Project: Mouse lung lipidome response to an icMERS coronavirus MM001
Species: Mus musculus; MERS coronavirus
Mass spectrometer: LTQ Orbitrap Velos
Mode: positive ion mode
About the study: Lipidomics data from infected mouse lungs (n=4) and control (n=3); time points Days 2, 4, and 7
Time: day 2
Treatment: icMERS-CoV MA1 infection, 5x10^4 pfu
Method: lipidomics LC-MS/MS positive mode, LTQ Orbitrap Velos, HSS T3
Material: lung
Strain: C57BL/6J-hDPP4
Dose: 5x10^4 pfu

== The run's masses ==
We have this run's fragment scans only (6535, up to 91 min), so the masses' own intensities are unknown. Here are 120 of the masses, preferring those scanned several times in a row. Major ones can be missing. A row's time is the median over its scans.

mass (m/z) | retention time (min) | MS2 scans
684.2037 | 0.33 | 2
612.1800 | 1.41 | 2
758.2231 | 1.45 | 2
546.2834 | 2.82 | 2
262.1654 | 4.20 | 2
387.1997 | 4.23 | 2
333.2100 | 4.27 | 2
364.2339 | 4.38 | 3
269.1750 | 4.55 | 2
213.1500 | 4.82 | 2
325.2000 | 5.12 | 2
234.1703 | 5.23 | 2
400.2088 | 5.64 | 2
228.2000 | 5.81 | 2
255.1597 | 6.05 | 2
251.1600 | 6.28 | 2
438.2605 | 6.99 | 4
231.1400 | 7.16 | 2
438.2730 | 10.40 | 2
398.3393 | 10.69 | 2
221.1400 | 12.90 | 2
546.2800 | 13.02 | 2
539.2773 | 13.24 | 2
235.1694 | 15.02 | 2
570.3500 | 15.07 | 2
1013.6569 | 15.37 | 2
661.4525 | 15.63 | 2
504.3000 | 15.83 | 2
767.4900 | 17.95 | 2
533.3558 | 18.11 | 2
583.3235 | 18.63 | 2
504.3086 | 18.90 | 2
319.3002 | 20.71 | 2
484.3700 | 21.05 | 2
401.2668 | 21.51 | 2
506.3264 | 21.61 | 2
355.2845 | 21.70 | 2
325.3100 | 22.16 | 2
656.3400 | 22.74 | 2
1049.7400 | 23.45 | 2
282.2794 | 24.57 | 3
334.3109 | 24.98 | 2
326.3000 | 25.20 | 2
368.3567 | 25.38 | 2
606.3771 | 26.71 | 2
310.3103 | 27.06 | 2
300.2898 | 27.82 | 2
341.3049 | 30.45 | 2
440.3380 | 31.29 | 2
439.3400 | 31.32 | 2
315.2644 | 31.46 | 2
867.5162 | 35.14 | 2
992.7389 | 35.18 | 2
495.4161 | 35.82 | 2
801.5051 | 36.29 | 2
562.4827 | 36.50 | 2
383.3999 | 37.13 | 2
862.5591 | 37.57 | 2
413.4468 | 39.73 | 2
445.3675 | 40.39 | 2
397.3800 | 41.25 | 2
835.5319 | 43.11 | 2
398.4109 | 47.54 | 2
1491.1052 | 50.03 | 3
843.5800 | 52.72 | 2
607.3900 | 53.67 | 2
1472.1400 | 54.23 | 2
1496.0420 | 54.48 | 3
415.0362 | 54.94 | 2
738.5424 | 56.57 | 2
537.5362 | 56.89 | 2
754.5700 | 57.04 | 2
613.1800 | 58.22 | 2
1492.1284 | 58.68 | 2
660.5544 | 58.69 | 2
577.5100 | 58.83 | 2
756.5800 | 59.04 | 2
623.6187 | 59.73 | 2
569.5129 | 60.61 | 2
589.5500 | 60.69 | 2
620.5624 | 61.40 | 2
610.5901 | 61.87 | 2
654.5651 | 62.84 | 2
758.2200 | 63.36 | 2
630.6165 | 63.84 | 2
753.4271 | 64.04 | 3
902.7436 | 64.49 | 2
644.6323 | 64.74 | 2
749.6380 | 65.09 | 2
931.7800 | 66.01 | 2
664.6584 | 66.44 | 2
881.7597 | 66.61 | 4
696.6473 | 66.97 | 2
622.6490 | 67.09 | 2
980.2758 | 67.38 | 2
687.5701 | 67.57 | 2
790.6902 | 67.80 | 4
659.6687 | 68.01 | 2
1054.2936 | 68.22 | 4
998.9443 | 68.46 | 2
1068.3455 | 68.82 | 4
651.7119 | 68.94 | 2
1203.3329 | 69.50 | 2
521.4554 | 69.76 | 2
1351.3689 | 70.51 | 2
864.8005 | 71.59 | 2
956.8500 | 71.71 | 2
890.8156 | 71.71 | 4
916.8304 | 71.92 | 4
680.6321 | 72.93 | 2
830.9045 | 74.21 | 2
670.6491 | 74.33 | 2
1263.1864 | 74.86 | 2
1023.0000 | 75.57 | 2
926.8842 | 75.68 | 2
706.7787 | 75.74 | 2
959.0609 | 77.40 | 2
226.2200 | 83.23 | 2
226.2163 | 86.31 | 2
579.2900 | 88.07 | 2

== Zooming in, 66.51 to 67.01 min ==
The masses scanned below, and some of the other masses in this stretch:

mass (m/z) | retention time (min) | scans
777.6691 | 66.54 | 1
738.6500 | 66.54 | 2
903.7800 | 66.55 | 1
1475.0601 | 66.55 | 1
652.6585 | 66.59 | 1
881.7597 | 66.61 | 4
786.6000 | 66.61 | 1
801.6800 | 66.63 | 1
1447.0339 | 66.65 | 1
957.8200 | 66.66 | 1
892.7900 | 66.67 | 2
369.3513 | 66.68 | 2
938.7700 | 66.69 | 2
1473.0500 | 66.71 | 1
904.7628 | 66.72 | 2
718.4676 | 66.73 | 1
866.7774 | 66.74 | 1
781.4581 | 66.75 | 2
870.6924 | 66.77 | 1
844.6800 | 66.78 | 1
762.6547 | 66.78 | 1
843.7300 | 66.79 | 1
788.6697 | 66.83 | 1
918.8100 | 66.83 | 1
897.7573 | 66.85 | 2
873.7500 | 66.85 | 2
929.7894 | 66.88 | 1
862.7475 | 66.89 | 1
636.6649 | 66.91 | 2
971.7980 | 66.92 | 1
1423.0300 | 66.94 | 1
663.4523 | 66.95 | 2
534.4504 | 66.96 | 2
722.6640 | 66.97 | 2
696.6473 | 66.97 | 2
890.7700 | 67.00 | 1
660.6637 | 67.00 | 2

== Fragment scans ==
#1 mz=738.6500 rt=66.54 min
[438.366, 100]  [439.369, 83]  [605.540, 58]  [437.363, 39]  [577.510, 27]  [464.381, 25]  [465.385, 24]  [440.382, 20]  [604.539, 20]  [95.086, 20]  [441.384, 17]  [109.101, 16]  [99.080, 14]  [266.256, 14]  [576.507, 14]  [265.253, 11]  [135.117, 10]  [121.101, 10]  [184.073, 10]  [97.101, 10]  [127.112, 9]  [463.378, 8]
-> Fragments with one fitting formula: 135.117 C10H15+, 121.101 C9H13+, 109.101 C8H13+, 97.101 C7H13+, 95.086 C7H11+.

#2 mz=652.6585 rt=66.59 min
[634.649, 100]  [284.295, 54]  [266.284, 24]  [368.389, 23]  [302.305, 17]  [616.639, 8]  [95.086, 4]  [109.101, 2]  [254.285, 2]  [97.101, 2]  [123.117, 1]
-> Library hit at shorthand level: Cer 42:0;O2 | C42H85NO3 | [M+H]+. Sum composition; the individual chains are not resolved. Belongs to ceramide.
Fragment ions: 95.086: C7H11+; 97.101: C7H13+; 109.101: C8H13+; 123.117: C9H15+; 254.285: C17H36N+; 266.284: C18H36N+; 284.295: C18H38NO+; 302.305: C18H40NO2+; 368.389: C24H50NO+; 616.639: C42H82NO+ (loss of 2 H2O); 634.649: C42H84NO2+ (loss of H2O)

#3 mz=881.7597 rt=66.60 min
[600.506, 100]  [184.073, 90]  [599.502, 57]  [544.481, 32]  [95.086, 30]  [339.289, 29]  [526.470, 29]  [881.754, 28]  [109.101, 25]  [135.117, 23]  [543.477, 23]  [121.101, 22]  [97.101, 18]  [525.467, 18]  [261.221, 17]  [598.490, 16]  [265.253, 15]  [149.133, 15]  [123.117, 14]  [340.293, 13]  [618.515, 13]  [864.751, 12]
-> Fragments with one fitting formula: 149.133 C11H17+, 135.117 C10H15+, 123.117 C9H15+, 121.101 C9H13+, 109.101 C8H13+, 97.101 C7H13+, 95.086 C7H11+.

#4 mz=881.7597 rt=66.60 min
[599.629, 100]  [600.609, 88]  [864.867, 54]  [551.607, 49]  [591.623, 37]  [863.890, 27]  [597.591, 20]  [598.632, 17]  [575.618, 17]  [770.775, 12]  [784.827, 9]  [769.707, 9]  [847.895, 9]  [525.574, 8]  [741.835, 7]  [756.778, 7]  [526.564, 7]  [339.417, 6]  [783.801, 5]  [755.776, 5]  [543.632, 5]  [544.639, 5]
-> Tentative composition C57H101O6+. This scan alone may not settle the call.

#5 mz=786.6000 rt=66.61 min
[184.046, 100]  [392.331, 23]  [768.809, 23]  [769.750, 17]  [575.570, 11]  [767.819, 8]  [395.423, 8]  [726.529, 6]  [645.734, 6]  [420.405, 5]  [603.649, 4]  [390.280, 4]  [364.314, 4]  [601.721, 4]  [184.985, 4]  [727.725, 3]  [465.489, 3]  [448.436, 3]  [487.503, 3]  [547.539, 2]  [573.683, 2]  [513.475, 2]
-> Tentative composition C44H85NO8P+.

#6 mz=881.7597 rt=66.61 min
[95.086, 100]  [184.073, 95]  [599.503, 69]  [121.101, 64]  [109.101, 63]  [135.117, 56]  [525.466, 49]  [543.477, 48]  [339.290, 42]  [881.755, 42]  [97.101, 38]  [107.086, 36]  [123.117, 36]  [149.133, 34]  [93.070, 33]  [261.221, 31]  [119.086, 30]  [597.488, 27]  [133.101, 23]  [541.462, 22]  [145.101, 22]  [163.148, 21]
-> Fragments with one fitting formula: 163.148 C12H19+, 149.133 C11H17+, 145.101 C11H13+, 135.117 C10H15+, 133.101 C10H13+, 123.117 C9H15+, 121.101 C9H13+, 119.086 C9H11+, 109.101 C8H13+, 107.086 C8H11+, 97.101 C7H13+, 95.086 C7H11+, 93.070 C7H9+.

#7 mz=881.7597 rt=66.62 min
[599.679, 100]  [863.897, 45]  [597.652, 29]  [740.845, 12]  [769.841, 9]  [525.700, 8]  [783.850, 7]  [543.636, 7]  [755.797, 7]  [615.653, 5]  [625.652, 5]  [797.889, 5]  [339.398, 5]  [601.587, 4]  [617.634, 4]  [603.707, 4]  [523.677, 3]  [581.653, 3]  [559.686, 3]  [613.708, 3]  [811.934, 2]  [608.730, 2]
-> Tentative composition C57H101O6+. This scan alone may not settle the call. Some main peaks are unassigned, so the spectrum may be mixed.

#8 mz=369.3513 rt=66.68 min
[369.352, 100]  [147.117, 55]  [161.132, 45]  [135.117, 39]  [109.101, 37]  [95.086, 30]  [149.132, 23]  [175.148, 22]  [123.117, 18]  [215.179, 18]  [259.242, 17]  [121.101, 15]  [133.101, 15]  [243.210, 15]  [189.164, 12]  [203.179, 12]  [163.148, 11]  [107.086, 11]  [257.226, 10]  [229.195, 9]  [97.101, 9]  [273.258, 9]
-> Composition C27H45+; not identified further. Likely class: Steroids and steroid derivatives.
Fragment ions: 95.086: C7H11+; 97.101: C7H13+; 107.086: C8H11+; 109.101: C8H13+; 121.101: C9H13+; 123.117: C9H15+; 133.101: C10H13+; 135.117: C10H15+; 147.117: C11H15+; 149.132: C11H17+; 161.132: C12H17+; 163.148: C12H19+; 175.148: C13H19+; 189.164: C14H21+; 203.179: C15H23+; 215.179: C16H23+; 229.195: C17H25+; 243.210: C18H27+; 257.226: C19H29+; 259.242: C19H31+; 273.258: C20H33+ (loss of C7H12); 369.352: C27H45+ precursor

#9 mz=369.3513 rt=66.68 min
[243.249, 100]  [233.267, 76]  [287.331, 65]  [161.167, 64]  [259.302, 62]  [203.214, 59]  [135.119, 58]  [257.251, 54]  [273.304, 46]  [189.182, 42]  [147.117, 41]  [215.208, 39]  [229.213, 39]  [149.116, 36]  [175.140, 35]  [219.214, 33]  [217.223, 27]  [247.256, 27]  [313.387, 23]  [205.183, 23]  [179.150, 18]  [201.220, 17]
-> Composition C27H45+; not identified further. This scan alone may not settle the call. Some main peaks are unassigned, so the spectrum may be mixed.

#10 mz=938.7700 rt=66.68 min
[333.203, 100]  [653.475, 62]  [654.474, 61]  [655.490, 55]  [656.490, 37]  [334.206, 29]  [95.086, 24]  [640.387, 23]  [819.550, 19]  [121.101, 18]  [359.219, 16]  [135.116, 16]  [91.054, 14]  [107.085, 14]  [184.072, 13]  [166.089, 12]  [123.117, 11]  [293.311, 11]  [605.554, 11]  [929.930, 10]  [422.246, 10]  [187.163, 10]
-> Fragments with one fitting formula: 123.117 C9H15+, 121.101 C9H13+, 107.085 C8H11+, 95.086 C7H11+, 91.054 C7H7+.

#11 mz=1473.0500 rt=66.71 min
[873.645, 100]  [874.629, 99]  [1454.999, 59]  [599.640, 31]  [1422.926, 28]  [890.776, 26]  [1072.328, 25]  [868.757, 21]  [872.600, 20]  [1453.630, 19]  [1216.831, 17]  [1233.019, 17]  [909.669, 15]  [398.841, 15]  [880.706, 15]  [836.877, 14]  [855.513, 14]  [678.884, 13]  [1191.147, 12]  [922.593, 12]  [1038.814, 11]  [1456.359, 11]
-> Tentative composition C81H152NO17P2+. Some main peaks are unassigned, so the spectrum may be mixed.

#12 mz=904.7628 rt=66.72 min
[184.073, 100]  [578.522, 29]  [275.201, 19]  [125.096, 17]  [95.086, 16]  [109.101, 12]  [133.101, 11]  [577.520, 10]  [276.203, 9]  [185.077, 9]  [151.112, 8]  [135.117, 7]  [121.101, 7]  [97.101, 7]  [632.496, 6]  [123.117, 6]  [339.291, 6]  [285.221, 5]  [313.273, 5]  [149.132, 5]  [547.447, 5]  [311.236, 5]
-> Fragments with one fitting formula: 135.117 C10H15+, 133.101 C10H13+, 123.117 C9H15+, 121.101 C9H13+, 109.101 C8H13+, 97.101 C7H13+, 95.086 C7H11+.

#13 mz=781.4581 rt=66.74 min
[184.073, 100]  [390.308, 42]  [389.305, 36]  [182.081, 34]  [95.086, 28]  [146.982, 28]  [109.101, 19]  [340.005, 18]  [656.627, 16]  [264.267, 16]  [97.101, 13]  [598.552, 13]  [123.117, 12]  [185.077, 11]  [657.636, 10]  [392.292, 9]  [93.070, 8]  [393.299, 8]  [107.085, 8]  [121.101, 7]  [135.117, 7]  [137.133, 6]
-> Fragments with one fitting formula: 137.133 C10H17+, 123.117 C9H15+, 121.101 C9H13+, 109.101 C8H13+, 107.085 C8H11+, 97.101 C7H13+, 95.086 C7H11+, 93.070 C7H9+.

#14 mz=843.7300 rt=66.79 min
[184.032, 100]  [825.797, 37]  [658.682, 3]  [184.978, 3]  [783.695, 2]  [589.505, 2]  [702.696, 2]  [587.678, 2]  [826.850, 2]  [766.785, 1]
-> A weak lead: SM 44:0;O3, C49H101N2O7P, [M+H-H2O]+.

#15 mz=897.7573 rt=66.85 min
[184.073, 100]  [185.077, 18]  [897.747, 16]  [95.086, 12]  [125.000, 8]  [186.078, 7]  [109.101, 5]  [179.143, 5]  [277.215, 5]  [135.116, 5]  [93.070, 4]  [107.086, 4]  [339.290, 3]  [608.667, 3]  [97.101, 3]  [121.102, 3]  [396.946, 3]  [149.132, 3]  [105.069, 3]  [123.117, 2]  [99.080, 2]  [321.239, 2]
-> Fragments with one fitting formula: 109.101 C8H13+, 95.086 C7H11+.

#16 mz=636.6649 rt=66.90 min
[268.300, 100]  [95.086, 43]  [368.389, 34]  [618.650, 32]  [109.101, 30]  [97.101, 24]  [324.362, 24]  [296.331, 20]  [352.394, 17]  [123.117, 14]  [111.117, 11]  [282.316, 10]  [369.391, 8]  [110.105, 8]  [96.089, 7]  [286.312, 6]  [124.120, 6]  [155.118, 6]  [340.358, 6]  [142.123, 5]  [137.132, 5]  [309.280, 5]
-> Ion C42H86NO2+, likely [M+H]+ of C42H85NO2; structure open.
Chance of each structure for C42H85NO2 [M+H]+: N-(1-hydroxyoctadecan-2-yl)tetracosanamide, CCCCCCCCCCCCCCCCCCCCCCCC(=O)NC(CO)CCCCCCCCCCCCCCCC: 0.13; N-[(2S,3R)-3-hydroxyoctadecan-2-yl]tetracosanamide, CCCCCCCCCCCCCCCCCCCCCCCC(=O)NC(C)C(O)CCCCCCCCCCCCCCC: 0.04; none of these: 0.83
Fragment ions: 95.086: C7H11+; 97.101: C7H13+; 109.101: C8H13+; 111.117: C8H15+; 123.117: C9H15+; 137.132: C10H17+; 142.123: C8H16NO+; 268.300: C18H38N+; 282.316: C19H40N+; 286.312: C18H40NO+; 296.331: C20H42N+; 309.280: C20H37O2+; 324.362: C22H46N+; 340.358: C22H46NO+; 352.394: C24H50N+; 368.389: C24H50NO+

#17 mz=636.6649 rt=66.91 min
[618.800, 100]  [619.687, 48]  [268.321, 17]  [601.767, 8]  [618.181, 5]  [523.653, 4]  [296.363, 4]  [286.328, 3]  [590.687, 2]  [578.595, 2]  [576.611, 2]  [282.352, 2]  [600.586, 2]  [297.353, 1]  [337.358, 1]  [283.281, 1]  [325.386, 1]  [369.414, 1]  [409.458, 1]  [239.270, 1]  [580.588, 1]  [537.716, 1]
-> Composition C42H86NO2+; not identified further. This scan alone may not settle the call.

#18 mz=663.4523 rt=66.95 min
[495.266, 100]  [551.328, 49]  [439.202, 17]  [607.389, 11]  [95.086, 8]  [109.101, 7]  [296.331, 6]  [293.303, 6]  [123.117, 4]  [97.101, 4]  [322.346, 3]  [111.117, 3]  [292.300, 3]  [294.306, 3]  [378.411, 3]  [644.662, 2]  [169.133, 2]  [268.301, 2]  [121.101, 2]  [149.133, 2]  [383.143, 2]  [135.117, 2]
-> Level 3: C42H63O4P | [M+H]+ | Tris(2,4-di-tert-butylphenyl)phosphate or isomer | CC(C)(C)c1ccc(OP(=O)(Oc2ccc(C(C)(C)C)cc2C(C)(C)C)Oc2ccc(C(C)(C)C)cc2C(C)(C)C)c(C(C)(C)C)c1. Class: Organic acids and derivatives > Organic phosphoric acids and derivatives.
Fragment ions: 383.143: C22H24O4P+; 439.202: C26H32O4P+; 495.266: C30H40O4P+; 551.328: C34H48O4P+; 607.389: C38H56O4P+ (loss of C4H8)

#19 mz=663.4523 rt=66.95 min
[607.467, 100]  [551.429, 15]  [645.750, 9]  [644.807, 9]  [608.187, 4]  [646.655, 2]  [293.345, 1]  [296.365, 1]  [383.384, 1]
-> Likely Tris(2,4-di-tert-butylphenyl)phosphate, CC(C)(C)c1ccc(OP(=O)(Oc2ccc(C(C)(C)C)cc2C(C)(C)C)Oc2ccc(C(C)(C)C)cc2C(C)(C)C)c(C(C)(C)C)c1 (C42H63O4P, [M+H]+). This scan alone may not settle the call.
Chance of each structure for C42H63O4P [M+H]+: Tris(2,4-di-tert-butylphenyl)phosphate, CC(C)(C)c1ccc(OP(=O)(Oc2ccc(C(C)(C)C)cc2C(C)(C)C)Oc2ccc(C(C)(C)C)cc2C(C)(C)C)c(C(C)(C)C)c1: 0.74; tris(3,5-ditert-butylphenyl) phosphate, CC(C)(C)c1cc(OP(=O)(Oc2cc(C(C)(C)C)cc(C(C)(C)C)c2)Oc2cc(C(C)(C)C)cc(C(C)(C)C)c2)cc(C(C)(C)C)c1: 0.04; none of these: 0.22
Fragment ions: 551.429: C40H55O+

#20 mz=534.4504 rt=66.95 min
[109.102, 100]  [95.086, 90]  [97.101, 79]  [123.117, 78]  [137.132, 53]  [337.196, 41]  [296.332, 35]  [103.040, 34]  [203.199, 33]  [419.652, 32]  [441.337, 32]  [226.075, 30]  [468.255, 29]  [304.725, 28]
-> Tentative composition C33H60NO4+.
Fragment ions: 95.086: C7H11+; 97.101: C7H13+; 103.040: C4H7O3+; 109.102: C8H13+; 123.117: C9H15+; 137.132: C10H17+; 296.332: C20H42N+

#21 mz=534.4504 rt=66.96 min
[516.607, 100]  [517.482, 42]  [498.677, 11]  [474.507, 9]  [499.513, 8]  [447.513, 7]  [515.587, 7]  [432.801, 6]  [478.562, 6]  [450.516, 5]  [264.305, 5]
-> Tentative composition C33H60NO4+. This scan alone may not settle the call.

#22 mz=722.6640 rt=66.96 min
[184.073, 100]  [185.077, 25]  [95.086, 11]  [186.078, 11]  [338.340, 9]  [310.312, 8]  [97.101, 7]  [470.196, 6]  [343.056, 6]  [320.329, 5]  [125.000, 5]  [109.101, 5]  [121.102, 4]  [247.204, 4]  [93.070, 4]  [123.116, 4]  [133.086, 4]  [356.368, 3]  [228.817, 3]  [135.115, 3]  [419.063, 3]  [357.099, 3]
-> Fragments with one fitting formula: 97.101 C7H13+, 95.086 C7H11+.

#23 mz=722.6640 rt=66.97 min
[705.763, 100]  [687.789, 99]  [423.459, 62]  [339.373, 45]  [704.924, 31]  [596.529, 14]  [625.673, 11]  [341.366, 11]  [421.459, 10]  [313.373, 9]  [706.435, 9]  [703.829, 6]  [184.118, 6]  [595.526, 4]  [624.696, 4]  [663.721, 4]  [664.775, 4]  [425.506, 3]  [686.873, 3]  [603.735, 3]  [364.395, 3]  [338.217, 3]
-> Composition C45H88NO5+; not identified further. This scan alone may not settle the call. Some main peaks are unassigned, so the spectrum may be mixed.

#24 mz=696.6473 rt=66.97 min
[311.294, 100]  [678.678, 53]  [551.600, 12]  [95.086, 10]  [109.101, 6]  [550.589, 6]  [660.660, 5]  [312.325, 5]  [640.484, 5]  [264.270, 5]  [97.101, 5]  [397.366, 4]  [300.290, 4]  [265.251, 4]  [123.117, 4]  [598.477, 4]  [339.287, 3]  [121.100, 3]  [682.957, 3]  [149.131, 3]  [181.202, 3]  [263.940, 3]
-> Ion C43H86NO5+, likely [M+NH4]+ of C43H82O5; structure open. Likely class: Glycerolipids.
Fragment ions: 95.086: C7H11+; 97.101: C7H13+; 109.101: C8H13+; 264.270: C18H34N+; 265.251: C18H33O+; 300.290: C18H38NO2+; 311.294: C20H39O2+; 312.325: C20H42NO+; 397.366: C25H49O3+; 550.589: C37H76NO+

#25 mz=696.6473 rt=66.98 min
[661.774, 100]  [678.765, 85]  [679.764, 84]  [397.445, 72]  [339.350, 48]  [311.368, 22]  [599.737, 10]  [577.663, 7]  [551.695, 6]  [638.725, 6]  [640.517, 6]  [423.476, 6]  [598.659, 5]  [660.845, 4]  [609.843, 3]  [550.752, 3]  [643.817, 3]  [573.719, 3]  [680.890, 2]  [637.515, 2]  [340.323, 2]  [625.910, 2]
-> Tentative composition C43H86NO5+.

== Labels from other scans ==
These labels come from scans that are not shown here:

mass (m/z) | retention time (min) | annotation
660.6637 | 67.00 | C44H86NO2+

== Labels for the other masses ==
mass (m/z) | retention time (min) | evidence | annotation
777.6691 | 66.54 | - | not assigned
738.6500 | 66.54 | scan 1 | not assigned
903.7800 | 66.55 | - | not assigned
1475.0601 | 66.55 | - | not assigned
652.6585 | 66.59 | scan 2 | putatively Cer 42:0;O2, C42H85NO3 [M+H]+
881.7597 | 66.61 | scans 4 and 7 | tentatively C57H101O6+
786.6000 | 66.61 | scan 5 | tentatively C44H85NO8P+
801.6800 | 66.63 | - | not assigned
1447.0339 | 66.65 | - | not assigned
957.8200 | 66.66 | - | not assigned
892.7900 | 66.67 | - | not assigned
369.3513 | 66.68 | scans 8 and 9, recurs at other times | C27H45+ (perhaps background, or a peak's tail)
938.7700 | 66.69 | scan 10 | not assigned
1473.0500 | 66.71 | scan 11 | tentatively C81H152NO17P2+ (the spectrum may be mixed)
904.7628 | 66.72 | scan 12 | not assigned
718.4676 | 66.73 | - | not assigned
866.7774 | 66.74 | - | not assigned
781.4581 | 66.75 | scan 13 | not assigned
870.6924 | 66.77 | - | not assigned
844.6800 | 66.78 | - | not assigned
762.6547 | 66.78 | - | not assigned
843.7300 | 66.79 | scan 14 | tentatively SM 44:0;O3, C49H101N2O7P [M+H-H2O]+
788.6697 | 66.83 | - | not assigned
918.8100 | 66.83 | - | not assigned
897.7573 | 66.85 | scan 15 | not assigned
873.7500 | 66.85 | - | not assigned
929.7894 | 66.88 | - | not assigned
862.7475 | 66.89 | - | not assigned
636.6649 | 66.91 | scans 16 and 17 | probably C42H85NO2 [M+H]+
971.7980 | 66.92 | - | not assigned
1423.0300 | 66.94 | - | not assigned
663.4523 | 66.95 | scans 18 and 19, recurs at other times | likely Tris(2,4-di-tert-butylphenyl)phosphate, C42H63O4P [M+H]+, usually a lab contaminant (perhaps background, or a peak's tail)
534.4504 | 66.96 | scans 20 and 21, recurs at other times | tentatively C33H60NO4+ (perhaps background, or a peak's tail)
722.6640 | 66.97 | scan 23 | probably C45H88NO5+ (the spectrum may be mixed)
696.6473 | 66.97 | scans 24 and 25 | probably C43H82O5 [M+NH4]+
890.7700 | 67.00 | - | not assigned